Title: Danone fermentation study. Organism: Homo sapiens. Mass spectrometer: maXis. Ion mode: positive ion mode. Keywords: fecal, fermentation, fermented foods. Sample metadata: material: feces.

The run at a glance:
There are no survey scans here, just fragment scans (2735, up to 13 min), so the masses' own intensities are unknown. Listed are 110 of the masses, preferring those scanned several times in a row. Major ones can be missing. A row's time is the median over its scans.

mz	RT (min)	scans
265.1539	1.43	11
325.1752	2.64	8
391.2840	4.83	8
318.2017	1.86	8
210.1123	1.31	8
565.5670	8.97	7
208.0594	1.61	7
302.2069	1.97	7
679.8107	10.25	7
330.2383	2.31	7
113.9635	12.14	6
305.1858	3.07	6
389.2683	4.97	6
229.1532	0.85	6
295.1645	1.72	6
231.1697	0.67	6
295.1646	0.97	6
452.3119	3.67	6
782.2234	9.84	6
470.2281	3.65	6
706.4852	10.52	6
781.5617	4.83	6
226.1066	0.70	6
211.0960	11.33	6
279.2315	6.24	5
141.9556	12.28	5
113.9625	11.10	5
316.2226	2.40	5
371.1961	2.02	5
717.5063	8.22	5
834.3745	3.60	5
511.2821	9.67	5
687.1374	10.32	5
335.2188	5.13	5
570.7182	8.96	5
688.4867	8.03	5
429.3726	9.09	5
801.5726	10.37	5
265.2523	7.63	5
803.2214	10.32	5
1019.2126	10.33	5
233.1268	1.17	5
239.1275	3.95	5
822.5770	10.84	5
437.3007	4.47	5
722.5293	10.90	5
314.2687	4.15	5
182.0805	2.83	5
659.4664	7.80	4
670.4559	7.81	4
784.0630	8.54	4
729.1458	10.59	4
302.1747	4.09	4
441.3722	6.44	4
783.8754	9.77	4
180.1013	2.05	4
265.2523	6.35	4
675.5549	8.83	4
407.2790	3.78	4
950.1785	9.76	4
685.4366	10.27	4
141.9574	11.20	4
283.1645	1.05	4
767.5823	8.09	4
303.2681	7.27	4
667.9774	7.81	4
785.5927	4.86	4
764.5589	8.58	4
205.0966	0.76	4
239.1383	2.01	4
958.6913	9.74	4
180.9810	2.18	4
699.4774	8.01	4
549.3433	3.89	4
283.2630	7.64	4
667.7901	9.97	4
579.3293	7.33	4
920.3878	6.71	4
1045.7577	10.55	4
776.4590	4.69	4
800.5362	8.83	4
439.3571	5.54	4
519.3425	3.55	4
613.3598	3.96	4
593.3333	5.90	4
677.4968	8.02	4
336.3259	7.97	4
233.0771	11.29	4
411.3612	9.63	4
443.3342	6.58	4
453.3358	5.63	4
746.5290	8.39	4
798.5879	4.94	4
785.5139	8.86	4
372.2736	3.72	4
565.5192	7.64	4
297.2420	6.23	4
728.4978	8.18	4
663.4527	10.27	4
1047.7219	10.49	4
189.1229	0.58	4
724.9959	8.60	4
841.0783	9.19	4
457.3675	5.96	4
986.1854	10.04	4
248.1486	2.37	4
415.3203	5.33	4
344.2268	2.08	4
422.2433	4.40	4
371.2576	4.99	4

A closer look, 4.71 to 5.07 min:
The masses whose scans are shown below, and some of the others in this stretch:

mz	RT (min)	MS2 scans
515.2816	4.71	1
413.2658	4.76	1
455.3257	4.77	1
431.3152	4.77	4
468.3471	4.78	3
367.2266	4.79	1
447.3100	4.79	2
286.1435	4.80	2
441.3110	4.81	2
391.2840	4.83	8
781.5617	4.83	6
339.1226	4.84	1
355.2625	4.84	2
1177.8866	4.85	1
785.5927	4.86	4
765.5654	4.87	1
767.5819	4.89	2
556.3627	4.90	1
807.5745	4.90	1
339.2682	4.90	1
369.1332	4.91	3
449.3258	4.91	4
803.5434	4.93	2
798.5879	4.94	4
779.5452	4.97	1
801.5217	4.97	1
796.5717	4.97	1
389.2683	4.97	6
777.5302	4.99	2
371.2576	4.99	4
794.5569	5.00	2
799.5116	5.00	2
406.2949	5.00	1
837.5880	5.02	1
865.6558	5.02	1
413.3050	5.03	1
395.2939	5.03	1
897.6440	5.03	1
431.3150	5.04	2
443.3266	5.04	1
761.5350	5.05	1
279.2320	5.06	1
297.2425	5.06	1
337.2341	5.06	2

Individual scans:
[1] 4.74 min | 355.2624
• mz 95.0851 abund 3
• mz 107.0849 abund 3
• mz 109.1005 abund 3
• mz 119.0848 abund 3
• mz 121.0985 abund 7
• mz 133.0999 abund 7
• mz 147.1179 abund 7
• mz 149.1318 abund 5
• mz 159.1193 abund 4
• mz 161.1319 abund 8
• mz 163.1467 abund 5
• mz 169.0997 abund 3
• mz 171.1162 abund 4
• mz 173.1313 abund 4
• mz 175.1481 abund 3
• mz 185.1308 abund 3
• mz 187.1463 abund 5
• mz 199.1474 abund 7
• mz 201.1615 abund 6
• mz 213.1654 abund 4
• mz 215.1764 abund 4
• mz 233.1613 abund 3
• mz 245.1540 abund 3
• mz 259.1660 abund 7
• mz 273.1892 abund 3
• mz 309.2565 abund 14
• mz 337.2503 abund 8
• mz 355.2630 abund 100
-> Ion formula C24H35O2+; adduct and structure open. May be an in-source fragment. Confidence 1.00.
Peak assignments: 95.0851 C7H11+ | 107.0849 C8H11+ | 109.1005 C8H13+ | 119.0848 C9H11+ | 133.0999 C10H13+ | 149.1318 C11H17+ | 161.1319 C12H17+ loss of C12H18O2 | 163.1467 C12H19+ loss of C12H16O2 | 169.0997 C13H13+ loss of C11H22O2 | 171.1162 C13H15+ loss of C11H20O2 | 173.1313 C13H17+ loss of C11H18O2 | 175.1481 C13H19+ loss of C11H16O2 | 185.1308 C14H17+ loss of C10H18O2 | 187.1463 C14H19+ loss of C10H16O2 | 199.1474 C15H19+ loss of C9H16O2 | 309.2565 C23H33+ loss of CH2O2 | 337.2503 C24H33O+ loss of H2O | 355.2630 C24H35O2+ (precursor)

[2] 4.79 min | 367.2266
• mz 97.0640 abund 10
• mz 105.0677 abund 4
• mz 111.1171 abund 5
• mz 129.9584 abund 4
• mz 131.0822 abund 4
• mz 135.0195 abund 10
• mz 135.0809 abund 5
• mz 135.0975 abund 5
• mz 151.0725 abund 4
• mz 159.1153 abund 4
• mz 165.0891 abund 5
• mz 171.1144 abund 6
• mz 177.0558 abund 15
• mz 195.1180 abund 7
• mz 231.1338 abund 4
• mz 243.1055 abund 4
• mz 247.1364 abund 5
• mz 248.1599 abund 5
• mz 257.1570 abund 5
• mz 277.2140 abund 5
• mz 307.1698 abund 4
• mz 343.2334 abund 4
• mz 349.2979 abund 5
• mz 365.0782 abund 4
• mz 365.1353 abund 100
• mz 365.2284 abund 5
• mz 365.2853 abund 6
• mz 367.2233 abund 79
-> Ion formula probably C24H31O3+.

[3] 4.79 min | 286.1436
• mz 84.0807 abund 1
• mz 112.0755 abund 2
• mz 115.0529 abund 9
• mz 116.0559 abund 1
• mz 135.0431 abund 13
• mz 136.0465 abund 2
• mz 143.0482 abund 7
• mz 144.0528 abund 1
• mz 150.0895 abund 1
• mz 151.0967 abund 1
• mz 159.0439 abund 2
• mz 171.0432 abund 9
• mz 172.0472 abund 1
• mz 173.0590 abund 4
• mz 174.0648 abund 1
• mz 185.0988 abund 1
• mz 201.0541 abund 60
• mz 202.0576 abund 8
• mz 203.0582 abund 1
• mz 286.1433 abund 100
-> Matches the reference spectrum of Piperine. Formula C17H19NO3, ion [M+H]+, structure O=C(C=CC=Cc1ccc2c(c1)OCO2)N1CCCCC1.
Peak assignments: 84.0807 C5H10N+ tetrahydropyridinium (piperidine type) | 112.0755 C6H10NO+ from *C(=O)N1CCCCC1 | 115.0529 C9H7+ loss of C8H13NO3 | 135.0431 C8H7O2+ loss of C9H13NO | 143.0482 C10H7O+ loss of C7H13NO2 | 159.0439 C10H7O2+ loss of C7H13NO | 171.0432 C11H7O2+ loss of C6H13NO | 173.0590 C11H9O2+ from *C=CC=Cc1ccc2c(c1)OCO2 | 201.0541 C12H9O3+ from *C(=O)C=CC=Cc1ccc2c(c1)OCO2 | 286.1433 C17H20NO3+ (precursor)

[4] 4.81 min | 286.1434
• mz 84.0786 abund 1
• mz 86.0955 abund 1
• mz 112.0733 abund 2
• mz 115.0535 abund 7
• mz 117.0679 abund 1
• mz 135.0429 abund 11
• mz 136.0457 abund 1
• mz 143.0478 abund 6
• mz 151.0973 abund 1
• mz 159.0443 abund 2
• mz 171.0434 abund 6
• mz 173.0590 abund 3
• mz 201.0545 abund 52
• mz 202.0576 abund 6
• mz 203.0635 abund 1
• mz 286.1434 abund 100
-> Putatively Piperine (C17H19NO3, [M+H]+): O=C(C=CC=Cc1ccc2c(c1)OCO2)N1CCCCC1.
Peak assignments: 86.0955 C5H12N+ from *N1CCCCC1 | 115.0535 C9H7+ loss of C8H13NO3 | 135.0429 C8H7O2+ loss of C9H13NO | 143.0478 C10H7O+ loss of C7H13NO2 | 171.0434 C11H7O2+ loss of C6H13NO | 173.0590 C11H9O2+ from *C=CC=Cc1ccc2c(c1)OCO2 | 201.0545 C12H9O3+ from *C(=O)C=CC=Cc1ccc2c(c1)OCO2 | 286.1434 C17H20NO3+ (precursor)

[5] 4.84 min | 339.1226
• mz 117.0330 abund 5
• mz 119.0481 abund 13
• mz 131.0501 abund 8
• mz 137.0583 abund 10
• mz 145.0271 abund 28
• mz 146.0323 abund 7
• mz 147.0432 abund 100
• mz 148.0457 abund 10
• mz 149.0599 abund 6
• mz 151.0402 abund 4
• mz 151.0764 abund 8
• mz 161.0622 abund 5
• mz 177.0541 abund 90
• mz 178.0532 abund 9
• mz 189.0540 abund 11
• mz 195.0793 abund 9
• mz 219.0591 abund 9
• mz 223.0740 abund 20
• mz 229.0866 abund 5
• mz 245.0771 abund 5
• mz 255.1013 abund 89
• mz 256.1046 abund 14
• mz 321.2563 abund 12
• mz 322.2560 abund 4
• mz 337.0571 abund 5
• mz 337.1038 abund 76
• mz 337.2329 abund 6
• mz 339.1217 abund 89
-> C20H18O5, seen as [M+H]+; assigned to Demethoxycurcumin, COc1cc(C=CC(=O)CC(=O)C=Cc2ccc(O)cc2)ccc1O. Confidence 0.94.
Peak assignments: 117.0330 C8H5O+ | 119.0481 C8H7O+ from *C=Cc1ccc(O)cc1 | 137.0583 C8H9O2+ | 145.0271 C9H5O2+ loss of C11H14O3 | 147.0432 C9H7O2+ coumaroyl acylium | 149.0599 C9H9O2+ loss of C11H10O3 | 177.0541 C10H9O3+ feruloyl acylium | 189.0540 C11H9O3+ loss of C9H10O2 | 195.0793 C14H11O+ loss of C6H8O4 | 223.0740 C15H11O2+ loss of C5H8O3 | 339.1217 C20H19O5+ (precursor)
Possible structures for C20H18O5 [M+H]+ (probability): Demethoxycurcumin, COc1cc(C=CC(=O)CC(=O)C=Cc2ccc(O)cc2)ccc1O 0.94 | other 0.06

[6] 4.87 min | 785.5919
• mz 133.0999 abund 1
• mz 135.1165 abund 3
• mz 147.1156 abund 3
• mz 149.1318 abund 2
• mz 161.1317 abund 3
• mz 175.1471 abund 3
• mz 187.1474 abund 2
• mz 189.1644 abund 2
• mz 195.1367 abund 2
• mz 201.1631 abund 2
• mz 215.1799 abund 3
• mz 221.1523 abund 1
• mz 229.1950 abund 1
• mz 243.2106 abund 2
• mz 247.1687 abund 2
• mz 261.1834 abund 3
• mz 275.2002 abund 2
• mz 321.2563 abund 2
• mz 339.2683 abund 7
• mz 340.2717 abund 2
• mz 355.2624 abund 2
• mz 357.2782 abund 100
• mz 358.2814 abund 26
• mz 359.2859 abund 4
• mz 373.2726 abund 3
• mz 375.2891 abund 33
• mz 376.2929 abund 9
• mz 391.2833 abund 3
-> Ion formula C48H81O8+; adduct and structure open. Confidence 1.00.
Peak assignments: 357.2782 C24H37O2+

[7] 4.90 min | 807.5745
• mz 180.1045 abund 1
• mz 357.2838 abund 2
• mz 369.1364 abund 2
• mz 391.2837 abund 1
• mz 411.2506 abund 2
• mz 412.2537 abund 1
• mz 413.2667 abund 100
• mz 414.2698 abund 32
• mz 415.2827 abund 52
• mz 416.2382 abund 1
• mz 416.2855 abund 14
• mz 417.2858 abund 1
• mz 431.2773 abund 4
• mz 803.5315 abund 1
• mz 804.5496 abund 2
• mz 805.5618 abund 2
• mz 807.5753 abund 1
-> Ion formula C48H80NaO8+; adduct and structure open. Confidence 0.96.
Peak assignments: 413.2667 C26H37O4+ | 415.2827 C26H39O4+ | 431.2773 C26H39O5+ | 807.5753 C48H80NaO8+ (precursor)

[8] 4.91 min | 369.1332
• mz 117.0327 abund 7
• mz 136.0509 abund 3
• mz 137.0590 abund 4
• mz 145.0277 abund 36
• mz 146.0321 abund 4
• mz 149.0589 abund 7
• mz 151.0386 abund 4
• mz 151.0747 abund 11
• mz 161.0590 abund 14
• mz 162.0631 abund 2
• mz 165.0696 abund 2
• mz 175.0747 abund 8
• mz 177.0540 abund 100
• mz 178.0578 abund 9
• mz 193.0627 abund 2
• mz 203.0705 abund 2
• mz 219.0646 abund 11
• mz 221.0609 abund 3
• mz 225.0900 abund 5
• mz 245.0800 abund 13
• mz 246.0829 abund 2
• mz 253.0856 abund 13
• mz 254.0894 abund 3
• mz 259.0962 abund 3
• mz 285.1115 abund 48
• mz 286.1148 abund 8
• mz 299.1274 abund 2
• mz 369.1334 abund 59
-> [M+H]+ of curcumin (C21H20O6); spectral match. COc1cc(C=CC(=O)CC(=O)C=Cc2ccc(O)c(OC)c2)ccc1O Could also be COc1cc(C=CC(=O)C=C(O)C=Cc2ccc(O)c(OC)c2)ccc1O.
Peak assignments: 117.0327 C8H5O+ | 137.0590 C8H9O2+ | 145.0277 C9H5O2+ | 149.0589 C9H9O2+ | 151.0386 C8H7O3+ | 151.0747 C9H11O2+ | 161.0590 C10H9O2+ | 165.0696 C13H9+ | 175.0747 C11H11O2+ loss of C10H10O4 | 177.0540 C10H9O3+ loss of C11H12O3 | 219.0646 C12H11O4+ loss of C9H10O2 | 225.0900 C15H13O2+ loss of C6H8O4 | 245.0800 C14H13O4+ loss of C7H8O2 | 253.0856 C16H13O3+ loss of C5H8O3 | 285.1115 C17H17O4+ loss of C4H4O2 | 369.1334 C21H21O6+ (precursor)

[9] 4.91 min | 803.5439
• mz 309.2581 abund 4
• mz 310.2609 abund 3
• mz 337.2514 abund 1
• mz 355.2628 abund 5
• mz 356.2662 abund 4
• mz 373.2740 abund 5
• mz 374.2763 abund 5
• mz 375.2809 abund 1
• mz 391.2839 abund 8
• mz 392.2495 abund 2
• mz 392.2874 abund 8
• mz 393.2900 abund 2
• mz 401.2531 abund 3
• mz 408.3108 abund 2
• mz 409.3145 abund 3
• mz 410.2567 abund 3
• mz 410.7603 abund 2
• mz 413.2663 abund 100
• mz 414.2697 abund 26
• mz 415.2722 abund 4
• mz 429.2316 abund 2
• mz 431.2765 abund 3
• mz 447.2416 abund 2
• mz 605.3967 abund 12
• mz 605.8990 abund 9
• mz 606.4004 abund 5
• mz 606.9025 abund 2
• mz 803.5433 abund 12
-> Ion formula C48H76NaO8+; adduct and structure open. Confidence 1.00. Likely class: Steroids and steroid derivatives.
Peak assignments: 413.2663 C26H37O4+ | 605.3967 C33H58NaO8+ loss of C15H18 | 803.5433 C48H76NaO8+ (precursor)

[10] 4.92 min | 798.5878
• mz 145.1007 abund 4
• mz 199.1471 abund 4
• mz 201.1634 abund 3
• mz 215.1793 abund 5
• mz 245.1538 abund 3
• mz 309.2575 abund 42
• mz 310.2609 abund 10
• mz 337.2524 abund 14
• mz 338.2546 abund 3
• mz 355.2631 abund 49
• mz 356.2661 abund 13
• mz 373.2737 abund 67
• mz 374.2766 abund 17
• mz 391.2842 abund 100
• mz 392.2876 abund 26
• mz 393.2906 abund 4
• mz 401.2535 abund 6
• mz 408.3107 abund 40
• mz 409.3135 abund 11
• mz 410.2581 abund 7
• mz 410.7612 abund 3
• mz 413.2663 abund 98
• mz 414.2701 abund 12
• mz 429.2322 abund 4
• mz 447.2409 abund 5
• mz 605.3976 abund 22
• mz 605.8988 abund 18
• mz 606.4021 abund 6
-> Ion formula C48H80NO8+; adduct and structure open. This ion alone may not settle the call. Confidence 0.92.
Peak assignments: 373.2737 C27H35N+• | 391.2842 C27H37NO+• | 413.2663 C26H37O4+

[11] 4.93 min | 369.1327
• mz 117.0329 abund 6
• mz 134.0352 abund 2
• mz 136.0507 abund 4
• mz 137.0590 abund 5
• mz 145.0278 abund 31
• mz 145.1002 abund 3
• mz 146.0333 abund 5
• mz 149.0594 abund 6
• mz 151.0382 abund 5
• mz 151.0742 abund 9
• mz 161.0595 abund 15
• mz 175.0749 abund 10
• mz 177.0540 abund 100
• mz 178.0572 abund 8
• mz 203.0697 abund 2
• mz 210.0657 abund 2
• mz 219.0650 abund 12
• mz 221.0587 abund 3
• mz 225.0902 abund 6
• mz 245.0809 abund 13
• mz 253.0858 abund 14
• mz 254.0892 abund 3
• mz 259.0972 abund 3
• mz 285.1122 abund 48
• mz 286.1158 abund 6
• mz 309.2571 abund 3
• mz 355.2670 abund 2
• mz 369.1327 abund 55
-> Level 2: curcumin | C21H20O6 | [M+H]+ | COc1cc(C=CC(=O)CC(=O)C=Cc2ccc(O)c(OC)c2)ccc1O Ambiguous: COc1cc(C=CC(=O)C=C(O)C=Cc2ccc(O)c(OC)c2)ccc1O fits too.
Peak assignments: 117.0329 C8H5O+ | 137.0590 C8H9O2+ | 145.0278 C9H5O2+ | 149.0594 C9H9O2+ | 151.0382 C8H7O3+ | 151.0742 C9H11O2+ | 161.0595 C10H9O2+ | 175.0749 C11H11O2+ loss of C10H10O4 | 177.0540 C10H9O3+ loss of C11H12O3 | 203.0697 C12H11O3+ loss of C9H10O3 | 219.0650 C12H11O4+ loss of C9H10O2 | 221.0587 C15H9O2+ loss of C6H12O4 | 225.0902 C15H13O2+ loss of C6H8O4 | 369.1327 C21H21O6+ (precursor)

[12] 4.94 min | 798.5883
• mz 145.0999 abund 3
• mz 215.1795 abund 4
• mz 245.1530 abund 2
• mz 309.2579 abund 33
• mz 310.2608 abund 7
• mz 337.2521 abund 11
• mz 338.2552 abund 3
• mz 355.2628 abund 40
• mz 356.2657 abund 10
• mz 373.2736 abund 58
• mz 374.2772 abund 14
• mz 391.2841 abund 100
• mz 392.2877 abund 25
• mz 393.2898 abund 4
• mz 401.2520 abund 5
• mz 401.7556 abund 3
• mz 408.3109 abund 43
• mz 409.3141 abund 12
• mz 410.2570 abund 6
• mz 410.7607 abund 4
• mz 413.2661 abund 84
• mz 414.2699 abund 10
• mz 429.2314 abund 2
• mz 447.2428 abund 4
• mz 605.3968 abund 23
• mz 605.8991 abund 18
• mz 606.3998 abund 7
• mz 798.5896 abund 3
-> Ion formula C48H80NO8+; adduct and structure open. This ion alone may not settle the call. Confidence 0.92.
Peak assignments: 337.2521 C24H33O+ | 373.2736 C27H35N+• | 391.2841 C27H37NO+• | 401.2520 C21H37O7+ | 413.2661 C26H37O4+ | 798.5896 C48H80NO8+ (precursor)

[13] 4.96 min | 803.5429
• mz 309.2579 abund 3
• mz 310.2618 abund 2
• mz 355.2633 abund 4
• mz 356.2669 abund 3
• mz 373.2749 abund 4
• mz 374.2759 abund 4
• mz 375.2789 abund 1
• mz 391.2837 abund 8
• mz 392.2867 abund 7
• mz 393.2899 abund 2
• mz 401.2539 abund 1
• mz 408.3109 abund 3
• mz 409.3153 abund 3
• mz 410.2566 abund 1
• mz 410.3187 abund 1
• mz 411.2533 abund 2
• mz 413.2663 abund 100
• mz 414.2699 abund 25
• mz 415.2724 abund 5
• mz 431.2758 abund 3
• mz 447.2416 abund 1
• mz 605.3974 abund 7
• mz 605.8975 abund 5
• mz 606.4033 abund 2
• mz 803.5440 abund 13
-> Ion formula C48H76NaO8+; adduct and structure open. Confidence 1.00.
Peak assignments: 391.2837 C24H39O4+ | 413.2663 C26H37O4+ | 605.3974 C33H58NaO8+ loss of C15H18 | 803.5440 C48H76NaO8+ (precursor)

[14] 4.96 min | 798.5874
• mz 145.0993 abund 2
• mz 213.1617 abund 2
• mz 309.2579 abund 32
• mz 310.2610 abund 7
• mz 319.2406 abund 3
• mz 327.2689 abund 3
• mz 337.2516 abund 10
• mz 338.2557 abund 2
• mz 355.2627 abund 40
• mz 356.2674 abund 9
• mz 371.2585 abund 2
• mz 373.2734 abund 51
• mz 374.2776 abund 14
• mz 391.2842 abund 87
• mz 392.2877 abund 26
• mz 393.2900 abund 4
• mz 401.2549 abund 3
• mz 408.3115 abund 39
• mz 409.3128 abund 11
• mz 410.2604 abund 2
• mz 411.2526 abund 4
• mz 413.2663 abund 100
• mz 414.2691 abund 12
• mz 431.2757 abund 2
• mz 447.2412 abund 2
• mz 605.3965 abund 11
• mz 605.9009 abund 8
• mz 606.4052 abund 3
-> Ion formula C48H80NO8+; adduct and structure open. This ion alone may not settle the call. Confidence 0.95.
Peak assignments: 337.2516 C24H33O+ | 373.2734 C27H35N+• | 391.2842 C27H37NO+• | 413.2663 C26H37O4+

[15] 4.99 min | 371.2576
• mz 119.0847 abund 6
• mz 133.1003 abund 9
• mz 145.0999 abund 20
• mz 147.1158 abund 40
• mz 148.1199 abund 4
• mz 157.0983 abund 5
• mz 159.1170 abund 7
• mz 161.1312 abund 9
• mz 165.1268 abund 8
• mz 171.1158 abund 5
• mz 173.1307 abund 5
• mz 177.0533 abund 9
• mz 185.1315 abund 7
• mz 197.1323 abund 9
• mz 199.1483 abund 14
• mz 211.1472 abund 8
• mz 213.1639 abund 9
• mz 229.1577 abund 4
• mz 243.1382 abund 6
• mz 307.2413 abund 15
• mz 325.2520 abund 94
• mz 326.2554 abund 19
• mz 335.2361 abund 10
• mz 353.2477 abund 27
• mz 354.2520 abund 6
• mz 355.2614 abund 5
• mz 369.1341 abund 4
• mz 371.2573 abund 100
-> Ion formula C24H35O3+; adduct and structure open. May be an in-source fragment. Confidence 1.00.
Peak assignments: 119.0847 C9H11+ | 133.1003 C10H13+ | 145.0999 C11H13+ | 147.1158 C11H15+ | 159.1170 C12H15+ | 161.1312 C12H17+ | 165.1268 C11H17O+ | 171.1158 C13H15+ | 173.1307 C13H17+ loss of C11H18O3 | 177.0533 C10H9O3+ loss of C14H26 | 185.1315 C14H17+ loss of C10H18O3 | 197.1323 C15H17+ loss of C9H18O3 | 211.1472 C16H19+ loss of C8H16O3 | 229.1577 C16H21O+ loss of C8H14O2 | 307.2413 C23H31+ loss of CH2O2 + H2O | 325.2520 C23H33O+ loss of CH2O2 | 335.2361 C24H31O+ loss of 2 H2O | 371.2573 C24H35O3+ (precursor)

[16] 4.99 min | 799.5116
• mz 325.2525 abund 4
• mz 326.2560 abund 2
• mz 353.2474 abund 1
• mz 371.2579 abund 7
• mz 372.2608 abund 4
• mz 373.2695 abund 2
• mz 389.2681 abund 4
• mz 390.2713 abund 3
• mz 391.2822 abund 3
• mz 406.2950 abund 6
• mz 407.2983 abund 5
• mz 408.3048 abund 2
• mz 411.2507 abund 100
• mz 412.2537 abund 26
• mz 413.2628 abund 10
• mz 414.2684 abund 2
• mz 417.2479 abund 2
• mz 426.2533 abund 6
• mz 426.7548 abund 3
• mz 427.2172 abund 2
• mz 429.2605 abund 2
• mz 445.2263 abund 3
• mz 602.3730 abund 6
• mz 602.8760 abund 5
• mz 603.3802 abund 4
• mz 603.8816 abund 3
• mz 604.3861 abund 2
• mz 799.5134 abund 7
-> Ion formula C48H72NaO8+; adduct and structure open. Confidence 1.00.
Peak assignments: 407.2983 C21H43O7+ | 411.2507 C26H35O4+ | 413.2628 C24H38NaO4+ | 799.5134 C48H72NaO8+ (precursor)

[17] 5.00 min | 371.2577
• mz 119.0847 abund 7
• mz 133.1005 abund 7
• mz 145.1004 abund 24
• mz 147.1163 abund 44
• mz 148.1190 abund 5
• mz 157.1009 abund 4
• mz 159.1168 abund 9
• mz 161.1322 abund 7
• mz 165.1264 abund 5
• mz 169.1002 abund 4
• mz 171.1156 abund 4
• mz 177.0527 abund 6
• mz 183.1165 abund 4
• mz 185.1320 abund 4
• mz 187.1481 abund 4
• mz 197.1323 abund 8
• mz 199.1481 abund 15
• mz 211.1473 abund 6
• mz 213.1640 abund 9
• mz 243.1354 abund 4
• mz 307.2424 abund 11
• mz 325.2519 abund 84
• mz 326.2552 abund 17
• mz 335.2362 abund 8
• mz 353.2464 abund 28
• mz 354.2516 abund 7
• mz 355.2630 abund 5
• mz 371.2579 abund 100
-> Ion formula C24H35O3+; adduct and structure open. Confidence 1.00. Likely class: Steroids and steroid derivatives. May be an in-source fragment.
Peak assignments: 119.0847 C9H11+ | 133.1005 C10H13+ | 145.1004 C11H13+ | 147.1163 C11H15+ | 157.1009 C12H13+ | 159.1168 C12H15+ | 161.1322 C12H17+ | 165.1264 C11H17O+ | 169.1002 C13H13+ | 171.1156 C13H15+ | 177.0527 C10H9O3+ loss of C14H26 | 183.1165 C14H15+ loss of C10H20O3 | 185.1320 C14H17+ loss of C10H18O3 | 187.1481 C14H19+ loss of C10H16O3 | 197.1323 C15H17+ loss of C9H18O3 | 199.1481 C15H19+ loss of C9H16O3 | 211.1473 C16H19+ loss of C8H16O3 | 325.2519 C23H33O+ loss of CH2O2 | 335.2362 C24H31O+ loss of 2 H2O | 353.2464 C24H33O2+ loss of H2O | 371.2579 C24H35O3+ (precursor)

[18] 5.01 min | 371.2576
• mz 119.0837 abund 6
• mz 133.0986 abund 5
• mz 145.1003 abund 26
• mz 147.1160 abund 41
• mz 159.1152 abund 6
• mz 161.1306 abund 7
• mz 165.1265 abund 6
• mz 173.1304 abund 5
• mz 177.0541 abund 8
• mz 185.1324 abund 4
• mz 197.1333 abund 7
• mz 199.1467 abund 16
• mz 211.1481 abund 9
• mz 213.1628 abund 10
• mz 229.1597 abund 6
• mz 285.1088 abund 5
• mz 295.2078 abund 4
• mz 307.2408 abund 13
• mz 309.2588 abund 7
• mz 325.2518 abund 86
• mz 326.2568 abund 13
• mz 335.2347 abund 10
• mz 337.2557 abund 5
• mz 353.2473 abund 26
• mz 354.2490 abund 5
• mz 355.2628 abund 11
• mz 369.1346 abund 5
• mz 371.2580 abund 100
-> Ion formula C24H35O3+; adduct and structure open. May be an in-source fragment. Confidence 1.00.
Peak assignments: 145.1003 C11H13+ | 147.1160 C11H15+ | 159.1152 C12H15+ | 165.1265 C11H17O+ | 177.0541 C10H9O3+ loss of C14H26 | 185.1324 C14H17+ loss of C10H18O3 | 199.1467 C15H19+ loss of C9H16O3 | 213.1628 C16H21+ loss of C8H14O3 | 307.2408 C23H31+ loss of CH2O2 + H2O | 325.2518 C23H33O+ loss of CH2O2 | 335.2347 C24H31O+ loss of 2 H2O | 371.2580 C24H35O3+ (precursor)

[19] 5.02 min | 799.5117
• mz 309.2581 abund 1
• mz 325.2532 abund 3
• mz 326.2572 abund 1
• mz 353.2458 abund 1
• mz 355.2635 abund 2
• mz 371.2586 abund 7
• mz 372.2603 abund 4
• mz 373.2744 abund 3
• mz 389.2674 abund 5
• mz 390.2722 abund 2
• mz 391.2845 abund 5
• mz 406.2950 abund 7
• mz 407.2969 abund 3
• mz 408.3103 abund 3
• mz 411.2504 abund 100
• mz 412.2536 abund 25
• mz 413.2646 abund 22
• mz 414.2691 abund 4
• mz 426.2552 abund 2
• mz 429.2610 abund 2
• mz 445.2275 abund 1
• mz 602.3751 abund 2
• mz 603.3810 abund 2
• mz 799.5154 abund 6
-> Ion formula C48H72NaO8+; adduct and structure open. Confidence 1.00.
Peak assignments: 389.2674 C24H37O4+ | 411.2504 C26H35O4+ | 413.2646 C24H38NaO4+ | 799.5154 C48H72NaO8+ (precursor)

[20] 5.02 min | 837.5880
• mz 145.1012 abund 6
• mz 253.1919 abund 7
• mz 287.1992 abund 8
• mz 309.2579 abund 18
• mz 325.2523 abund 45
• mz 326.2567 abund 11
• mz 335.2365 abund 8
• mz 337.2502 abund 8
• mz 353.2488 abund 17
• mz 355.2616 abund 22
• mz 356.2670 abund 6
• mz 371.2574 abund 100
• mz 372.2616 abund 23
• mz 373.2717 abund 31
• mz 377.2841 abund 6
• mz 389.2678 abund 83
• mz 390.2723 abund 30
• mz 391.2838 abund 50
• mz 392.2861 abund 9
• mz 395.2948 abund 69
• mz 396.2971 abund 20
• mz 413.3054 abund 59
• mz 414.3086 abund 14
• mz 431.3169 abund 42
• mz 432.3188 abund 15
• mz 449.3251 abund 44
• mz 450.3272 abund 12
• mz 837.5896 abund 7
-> Ion formula probably C51H81O9+.

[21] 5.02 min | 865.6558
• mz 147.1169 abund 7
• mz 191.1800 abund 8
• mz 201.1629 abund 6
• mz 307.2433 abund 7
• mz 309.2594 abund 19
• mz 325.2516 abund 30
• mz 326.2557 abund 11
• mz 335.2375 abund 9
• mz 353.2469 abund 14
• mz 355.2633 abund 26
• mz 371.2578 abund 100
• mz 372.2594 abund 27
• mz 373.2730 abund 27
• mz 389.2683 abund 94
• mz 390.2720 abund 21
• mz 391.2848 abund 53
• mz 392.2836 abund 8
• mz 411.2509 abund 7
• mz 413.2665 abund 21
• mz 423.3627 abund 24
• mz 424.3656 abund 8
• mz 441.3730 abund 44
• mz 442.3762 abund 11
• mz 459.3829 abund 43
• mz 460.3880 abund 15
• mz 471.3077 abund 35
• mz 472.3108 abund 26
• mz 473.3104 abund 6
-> Ion formula probably C54H89O8+.

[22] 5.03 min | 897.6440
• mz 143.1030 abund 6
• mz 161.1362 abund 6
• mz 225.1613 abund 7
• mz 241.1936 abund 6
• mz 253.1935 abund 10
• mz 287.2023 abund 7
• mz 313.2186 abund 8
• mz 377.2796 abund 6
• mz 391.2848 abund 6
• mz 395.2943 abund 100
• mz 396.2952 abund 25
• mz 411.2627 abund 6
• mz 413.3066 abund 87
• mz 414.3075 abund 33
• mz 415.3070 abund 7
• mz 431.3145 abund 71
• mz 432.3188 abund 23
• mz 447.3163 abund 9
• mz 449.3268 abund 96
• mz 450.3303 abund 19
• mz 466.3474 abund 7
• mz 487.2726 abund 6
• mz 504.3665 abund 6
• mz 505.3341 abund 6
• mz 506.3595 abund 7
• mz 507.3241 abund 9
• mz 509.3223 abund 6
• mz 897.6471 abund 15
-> Ion formula probably C54H89O10+. This ion alone may not settle the call.

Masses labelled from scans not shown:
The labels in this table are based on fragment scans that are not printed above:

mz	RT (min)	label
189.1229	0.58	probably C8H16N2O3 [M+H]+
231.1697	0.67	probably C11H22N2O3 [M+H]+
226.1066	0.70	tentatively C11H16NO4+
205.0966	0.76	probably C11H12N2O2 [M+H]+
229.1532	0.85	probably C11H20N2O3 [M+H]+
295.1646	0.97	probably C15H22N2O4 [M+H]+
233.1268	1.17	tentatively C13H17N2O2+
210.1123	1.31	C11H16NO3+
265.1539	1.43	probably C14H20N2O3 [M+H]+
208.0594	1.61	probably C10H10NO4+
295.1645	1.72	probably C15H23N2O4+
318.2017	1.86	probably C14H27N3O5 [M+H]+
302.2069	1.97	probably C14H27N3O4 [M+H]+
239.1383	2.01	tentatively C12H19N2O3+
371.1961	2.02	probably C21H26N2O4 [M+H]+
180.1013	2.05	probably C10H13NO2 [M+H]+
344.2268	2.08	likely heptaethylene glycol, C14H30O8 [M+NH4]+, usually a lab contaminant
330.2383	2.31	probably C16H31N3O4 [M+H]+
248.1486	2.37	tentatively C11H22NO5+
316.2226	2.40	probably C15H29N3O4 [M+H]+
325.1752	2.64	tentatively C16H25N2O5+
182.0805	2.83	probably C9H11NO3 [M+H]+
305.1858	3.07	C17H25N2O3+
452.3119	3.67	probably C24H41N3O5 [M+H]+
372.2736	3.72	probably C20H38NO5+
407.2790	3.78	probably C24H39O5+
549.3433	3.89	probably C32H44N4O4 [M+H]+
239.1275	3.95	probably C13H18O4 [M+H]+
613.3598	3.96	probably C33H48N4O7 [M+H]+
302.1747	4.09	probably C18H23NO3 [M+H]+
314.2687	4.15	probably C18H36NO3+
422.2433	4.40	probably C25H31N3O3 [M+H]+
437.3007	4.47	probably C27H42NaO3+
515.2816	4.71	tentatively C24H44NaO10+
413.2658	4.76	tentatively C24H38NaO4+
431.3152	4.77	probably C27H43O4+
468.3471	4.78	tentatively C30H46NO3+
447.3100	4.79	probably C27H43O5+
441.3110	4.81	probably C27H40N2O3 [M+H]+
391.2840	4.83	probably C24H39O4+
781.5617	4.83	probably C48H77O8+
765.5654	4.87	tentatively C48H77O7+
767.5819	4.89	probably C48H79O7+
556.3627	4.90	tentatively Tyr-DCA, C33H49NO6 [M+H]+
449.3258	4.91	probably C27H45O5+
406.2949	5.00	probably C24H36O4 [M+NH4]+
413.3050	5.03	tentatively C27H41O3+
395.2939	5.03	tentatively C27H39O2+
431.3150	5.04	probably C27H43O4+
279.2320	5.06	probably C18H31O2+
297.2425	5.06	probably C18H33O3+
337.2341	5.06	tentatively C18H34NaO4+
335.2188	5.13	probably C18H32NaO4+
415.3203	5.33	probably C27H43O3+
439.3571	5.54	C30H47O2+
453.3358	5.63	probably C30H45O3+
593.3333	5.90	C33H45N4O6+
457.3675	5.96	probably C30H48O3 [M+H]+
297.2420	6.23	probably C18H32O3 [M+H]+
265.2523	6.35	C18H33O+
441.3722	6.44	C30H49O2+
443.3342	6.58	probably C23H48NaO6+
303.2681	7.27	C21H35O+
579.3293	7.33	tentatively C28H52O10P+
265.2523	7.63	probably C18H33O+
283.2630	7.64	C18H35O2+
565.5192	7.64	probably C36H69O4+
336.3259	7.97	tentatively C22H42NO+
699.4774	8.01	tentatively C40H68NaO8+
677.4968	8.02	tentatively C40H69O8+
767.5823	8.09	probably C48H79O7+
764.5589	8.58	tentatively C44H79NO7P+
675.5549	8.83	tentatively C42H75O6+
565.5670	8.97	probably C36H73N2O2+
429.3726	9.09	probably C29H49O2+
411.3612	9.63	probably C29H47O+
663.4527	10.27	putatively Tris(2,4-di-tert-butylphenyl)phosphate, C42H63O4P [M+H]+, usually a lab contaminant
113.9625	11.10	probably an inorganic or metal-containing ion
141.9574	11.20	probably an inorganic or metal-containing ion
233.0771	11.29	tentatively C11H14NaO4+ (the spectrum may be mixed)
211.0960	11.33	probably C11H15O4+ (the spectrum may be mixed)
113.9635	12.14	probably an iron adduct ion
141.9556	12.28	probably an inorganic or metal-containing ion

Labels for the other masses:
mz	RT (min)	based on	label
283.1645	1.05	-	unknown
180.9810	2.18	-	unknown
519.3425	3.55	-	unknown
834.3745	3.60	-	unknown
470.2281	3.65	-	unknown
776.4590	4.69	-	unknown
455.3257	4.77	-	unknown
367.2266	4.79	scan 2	tentatively C24H31O3+
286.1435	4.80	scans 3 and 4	putatively Piperine, C17H19NO3 [M+H]+
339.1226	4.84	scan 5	Demethoxycurcumin, C20H18O5 [M+H]+
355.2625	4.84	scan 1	C24H35O2+
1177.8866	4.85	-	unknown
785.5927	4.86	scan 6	C48H81O8+
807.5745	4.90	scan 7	C48H80NaO8+
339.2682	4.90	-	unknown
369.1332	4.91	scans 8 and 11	putatively curcumin or an isomer, C21H20O6 [M+H]+
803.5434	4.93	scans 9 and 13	C48H76NaO8+
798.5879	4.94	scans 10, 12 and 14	probably C48H80NO8+
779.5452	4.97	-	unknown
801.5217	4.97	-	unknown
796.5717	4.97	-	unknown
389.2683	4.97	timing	probably [M+H]+ of the molecule that gives 406.2949 (C24H36O4)
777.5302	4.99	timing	probably [2M+H]+ of the molecule that gives 406.2949 (C24H36O4)
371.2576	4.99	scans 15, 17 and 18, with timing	probably [M+H-H2O]+ of the molecule that gives 406.2949 (C24H36O4)
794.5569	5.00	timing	probably [2M+NH4]+ of the molecule that gives 406.2949 (C24H36O4)
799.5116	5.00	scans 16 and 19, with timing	probably [2M+Na]+ of the molecule that gives 406.2949 (C24H36O4)
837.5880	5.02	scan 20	tentatively C51H81O9+
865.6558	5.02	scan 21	tentatively C54H89O8+
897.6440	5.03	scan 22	tentatively C54H89O10+
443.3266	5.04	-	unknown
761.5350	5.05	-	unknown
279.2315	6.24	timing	probably [M+H-H2O]+ of the molecule that gives 297.2420 (C18H32O3)
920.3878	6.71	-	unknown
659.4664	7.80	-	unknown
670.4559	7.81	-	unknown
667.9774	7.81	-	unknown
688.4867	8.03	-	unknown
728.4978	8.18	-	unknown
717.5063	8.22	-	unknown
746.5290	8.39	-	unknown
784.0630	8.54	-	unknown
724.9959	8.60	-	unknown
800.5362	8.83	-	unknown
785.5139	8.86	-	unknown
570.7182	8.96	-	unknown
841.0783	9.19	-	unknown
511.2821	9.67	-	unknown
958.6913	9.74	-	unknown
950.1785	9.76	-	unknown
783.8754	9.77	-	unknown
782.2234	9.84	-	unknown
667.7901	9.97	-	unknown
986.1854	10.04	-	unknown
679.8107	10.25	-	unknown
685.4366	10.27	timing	probably [M+Na]+ of the molecule that gives 663.4527 (putatively Tris(2,4-di-tert-butylphenyl)phosphate), usually a lab contaminant
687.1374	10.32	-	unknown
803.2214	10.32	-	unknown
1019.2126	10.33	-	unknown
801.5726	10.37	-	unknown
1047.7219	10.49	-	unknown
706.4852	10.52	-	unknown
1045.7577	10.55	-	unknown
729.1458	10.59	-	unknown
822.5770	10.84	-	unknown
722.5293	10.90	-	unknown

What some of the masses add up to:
- At 5.00 min, 6 masses probably come from one molecule, C24H36O4: 406.2949 [M+NH4]+, 389.2683 [M+H]+, 371.2576 [M+H-H2O]+, 777.5302 [2M+H]+, 799.5116 [2M+Na]+ and 794.5569 [2M+NH4]+.
- At 6.23 min, 2 masses probably come from one molecule, C18H32O3: 297.2420 [M+H]+ and 279.2315 [M+H-H2O]+.
- At 10.27 min, 2 masses probably come from one molecule, putatively Tris(2,4-di-tert-butylphenyl)phosphate (C42H63O4P), usually a lab contaminant: 663.4527 [M+H]+ and 685.4366 [M+Na]+.